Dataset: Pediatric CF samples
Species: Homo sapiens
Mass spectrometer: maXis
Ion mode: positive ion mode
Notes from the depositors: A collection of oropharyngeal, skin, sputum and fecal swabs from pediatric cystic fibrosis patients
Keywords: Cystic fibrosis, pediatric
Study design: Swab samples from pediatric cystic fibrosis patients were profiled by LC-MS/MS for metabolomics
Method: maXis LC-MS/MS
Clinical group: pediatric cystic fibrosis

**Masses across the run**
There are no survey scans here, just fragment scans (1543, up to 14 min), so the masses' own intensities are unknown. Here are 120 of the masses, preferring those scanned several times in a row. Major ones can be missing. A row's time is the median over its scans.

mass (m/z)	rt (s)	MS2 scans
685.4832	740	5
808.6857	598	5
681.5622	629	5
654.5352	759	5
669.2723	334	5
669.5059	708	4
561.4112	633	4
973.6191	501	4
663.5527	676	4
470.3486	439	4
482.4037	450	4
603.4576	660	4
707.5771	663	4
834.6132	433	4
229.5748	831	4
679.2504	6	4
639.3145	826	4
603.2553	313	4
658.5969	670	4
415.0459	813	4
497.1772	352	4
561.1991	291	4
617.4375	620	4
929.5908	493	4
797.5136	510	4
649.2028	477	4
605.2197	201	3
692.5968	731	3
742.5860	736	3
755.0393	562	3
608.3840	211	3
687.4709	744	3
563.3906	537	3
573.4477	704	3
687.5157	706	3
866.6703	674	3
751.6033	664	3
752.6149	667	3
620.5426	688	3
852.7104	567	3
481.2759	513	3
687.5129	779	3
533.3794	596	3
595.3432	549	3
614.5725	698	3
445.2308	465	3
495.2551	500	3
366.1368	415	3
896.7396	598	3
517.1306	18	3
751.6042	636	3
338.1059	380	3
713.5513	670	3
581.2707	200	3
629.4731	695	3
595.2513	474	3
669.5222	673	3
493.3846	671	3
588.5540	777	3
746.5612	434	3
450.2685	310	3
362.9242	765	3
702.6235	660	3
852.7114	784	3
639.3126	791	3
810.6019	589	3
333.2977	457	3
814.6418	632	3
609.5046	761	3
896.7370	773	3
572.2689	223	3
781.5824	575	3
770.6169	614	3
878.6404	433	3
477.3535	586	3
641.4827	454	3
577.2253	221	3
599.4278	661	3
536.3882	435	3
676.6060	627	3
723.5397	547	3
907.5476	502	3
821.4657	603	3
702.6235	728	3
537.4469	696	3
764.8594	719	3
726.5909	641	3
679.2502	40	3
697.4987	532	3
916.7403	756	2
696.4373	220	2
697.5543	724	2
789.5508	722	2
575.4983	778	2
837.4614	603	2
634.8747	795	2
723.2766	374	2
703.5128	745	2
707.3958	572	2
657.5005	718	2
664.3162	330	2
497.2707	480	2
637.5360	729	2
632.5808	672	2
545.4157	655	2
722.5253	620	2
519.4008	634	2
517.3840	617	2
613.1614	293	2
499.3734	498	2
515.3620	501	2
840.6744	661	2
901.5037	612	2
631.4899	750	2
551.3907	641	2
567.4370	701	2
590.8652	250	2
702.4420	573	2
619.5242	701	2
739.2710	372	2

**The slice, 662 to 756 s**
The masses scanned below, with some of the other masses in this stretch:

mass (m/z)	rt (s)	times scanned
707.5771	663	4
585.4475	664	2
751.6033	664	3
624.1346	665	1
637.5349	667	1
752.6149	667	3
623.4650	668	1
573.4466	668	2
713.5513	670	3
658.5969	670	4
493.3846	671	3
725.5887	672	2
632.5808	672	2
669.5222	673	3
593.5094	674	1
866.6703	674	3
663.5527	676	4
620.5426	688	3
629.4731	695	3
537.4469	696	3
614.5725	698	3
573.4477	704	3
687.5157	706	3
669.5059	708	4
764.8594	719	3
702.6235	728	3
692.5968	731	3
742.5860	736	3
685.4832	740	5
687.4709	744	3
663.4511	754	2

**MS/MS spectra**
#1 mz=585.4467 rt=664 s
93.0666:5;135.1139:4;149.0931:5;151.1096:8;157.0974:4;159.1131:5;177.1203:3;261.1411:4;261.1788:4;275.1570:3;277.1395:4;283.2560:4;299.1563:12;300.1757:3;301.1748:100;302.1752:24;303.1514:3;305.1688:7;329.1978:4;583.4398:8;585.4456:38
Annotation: Ion formula probably C37H61O5+. A better scan would help confirm this. Some main peaks are unassigned, so the spectrum may be mixed.

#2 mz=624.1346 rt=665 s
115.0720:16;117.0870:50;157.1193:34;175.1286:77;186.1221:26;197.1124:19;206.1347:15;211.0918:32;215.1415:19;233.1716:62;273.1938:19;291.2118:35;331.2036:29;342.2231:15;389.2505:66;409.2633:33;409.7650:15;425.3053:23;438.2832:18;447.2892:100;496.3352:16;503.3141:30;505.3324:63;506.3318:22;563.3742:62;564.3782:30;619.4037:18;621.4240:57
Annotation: Formula: undetermined. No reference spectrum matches.

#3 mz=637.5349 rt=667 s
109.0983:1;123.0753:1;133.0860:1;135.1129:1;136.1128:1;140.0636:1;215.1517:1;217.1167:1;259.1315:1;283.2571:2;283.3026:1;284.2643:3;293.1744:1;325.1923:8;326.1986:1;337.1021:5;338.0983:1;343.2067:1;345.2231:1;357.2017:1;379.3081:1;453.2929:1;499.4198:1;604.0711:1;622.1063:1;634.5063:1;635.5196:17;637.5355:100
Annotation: Ion formula probably C39H73O6+. A better scan would help confirm this.

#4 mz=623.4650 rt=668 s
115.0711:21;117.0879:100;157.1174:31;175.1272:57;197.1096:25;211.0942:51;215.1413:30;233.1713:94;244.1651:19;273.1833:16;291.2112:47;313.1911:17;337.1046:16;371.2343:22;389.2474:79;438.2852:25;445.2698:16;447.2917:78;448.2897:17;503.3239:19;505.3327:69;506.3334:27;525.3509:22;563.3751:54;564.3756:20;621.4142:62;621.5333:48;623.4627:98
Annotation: Ion formula probably C38H64NaO5+. This ion alone may not settle the call. Some main peaks are unassigned, so the spectrum may be mixed.

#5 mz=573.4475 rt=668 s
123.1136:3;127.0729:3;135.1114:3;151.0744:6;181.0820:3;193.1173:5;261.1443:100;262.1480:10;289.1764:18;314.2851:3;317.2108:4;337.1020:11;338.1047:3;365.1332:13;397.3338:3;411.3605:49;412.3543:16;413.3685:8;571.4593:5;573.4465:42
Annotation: Ion formula probably C36H61O5+. A better scan would help confirm this. Some main peaks are unassigned, so the spectrum may be mixed.

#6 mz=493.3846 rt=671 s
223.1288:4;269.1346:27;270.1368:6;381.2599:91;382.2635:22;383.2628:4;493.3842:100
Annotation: Likely formula C28H54O5 ([M+Na]+, ion C28H54NaO5+).
Chance of each structure for C28H54O5 [M+Na]+: 2-ethylhexyl 6-[6-(2-ethylhexoxy)-6-oxohexoxy]hexanoate, CCCCC(CC)COC(=O)CCCCCOCCCCCC(=O)OCC(CC)CCCC: 21%; CCCCC(CC)COC(=O)CC(OCC(CC)CCCC)C(=O)OCC(CC)CCCC (in silico): 3%; not listed: 76%
Assigned peaks: 493.3842 C28H54NaO5+ (precursor); 381.2599 C20H38NaO5+; 269.1346 C12H22NaO5+

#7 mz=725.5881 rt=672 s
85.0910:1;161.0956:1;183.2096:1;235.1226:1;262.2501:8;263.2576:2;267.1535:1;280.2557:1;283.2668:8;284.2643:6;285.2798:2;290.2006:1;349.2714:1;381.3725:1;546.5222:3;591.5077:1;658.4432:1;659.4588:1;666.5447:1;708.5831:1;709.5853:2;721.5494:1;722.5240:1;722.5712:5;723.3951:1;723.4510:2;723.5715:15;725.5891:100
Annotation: Ion formula probably C41H82NaO8+. This ion alone may not settle the call.

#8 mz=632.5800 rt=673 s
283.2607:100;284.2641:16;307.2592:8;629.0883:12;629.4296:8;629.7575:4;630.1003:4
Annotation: The ion is C37H78NO6+. A better scan would help confirm this.

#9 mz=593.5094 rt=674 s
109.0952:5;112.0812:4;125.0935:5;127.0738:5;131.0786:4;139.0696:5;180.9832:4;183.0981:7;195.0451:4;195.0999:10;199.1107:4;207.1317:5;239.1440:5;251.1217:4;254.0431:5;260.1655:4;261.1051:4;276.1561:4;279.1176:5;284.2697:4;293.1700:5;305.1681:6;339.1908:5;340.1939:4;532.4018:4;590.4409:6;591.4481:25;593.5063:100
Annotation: Ion formula probably C35H70NaO5+. This ion alone may not settle the call.

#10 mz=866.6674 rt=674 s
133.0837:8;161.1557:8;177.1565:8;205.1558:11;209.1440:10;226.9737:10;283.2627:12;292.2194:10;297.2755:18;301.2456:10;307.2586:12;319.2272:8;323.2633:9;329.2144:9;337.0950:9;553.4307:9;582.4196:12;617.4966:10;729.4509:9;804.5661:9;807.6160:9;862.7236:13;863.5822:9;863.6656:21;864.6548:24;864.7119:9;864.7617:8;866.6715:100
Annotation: The ion is C48H93NNaO10+. This ion alone may not settle the call.

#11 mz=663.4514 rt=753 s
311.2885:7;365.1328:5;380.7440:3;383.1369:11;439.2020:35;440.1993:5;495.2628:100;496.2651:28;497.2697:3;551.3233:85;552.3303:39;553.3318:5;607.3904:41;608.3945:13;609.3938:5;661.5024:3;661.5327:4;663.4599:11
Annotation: Putatively Tris(2,4-di-tert-butylphenyl)phosphate (C42H63O4P, [M+H]+): CC(C)(C)c1ccc(OP(=O)(Oc2ccc(C(C)(C)C)cc2C(C)(C)C)Oc2ccc(C(C)(C)C)cc2C(C)(C)C)c(C(C)(C)C)c1.
Assigned peaks: 607.3904 C38H56O4P+; 495.2628 C30H40O4P+; 439.2020 C26H32O4P+

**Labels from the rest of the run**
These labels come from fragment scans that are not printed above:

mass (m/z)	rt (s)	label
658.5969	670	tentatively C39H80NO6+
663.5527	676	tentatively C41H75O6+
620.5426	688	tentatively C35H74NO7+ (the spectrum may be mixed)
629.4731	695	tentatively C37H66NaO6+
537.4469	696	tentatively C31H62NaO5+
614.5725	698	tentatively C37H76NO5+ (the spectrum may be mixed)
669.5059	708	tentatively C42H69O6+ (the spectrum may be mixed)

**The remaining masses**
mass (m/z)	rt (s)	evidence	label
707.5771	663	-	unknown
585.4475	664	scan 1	tentatively C37H61O5+ (the spectrum may be mixed)
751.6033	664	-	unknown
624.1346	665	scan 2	unknown
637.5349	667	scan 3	tentatively C39H73O6+
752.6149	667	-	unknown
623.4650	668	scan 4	tentatively C38H64NaO5+ (the spectrum may be mixed)
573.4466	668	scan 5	tentatively C36H61O5+ (the spectrum may be mixed)
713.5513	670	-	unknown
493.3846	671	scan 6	probably C28H54O5 [M+Na]+
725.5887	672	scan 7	tentatively C41H82NaO8+
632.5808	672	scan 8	probably C37H78NO6+
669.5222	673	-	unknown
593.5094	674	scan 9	tentatively C35H70NaO5+
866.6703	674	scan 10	probably C48H93NNaO10+
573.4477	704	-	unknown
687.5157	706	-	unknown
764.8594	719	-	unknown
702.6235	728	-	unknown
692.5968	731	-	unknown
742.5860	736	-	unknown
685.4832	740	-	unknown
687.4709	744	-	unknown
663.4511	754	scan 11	putatively Tris(2,4-di-tert-butylphenyl)phosphate, C42H63O4P [M+H]+, usually a lab contaminant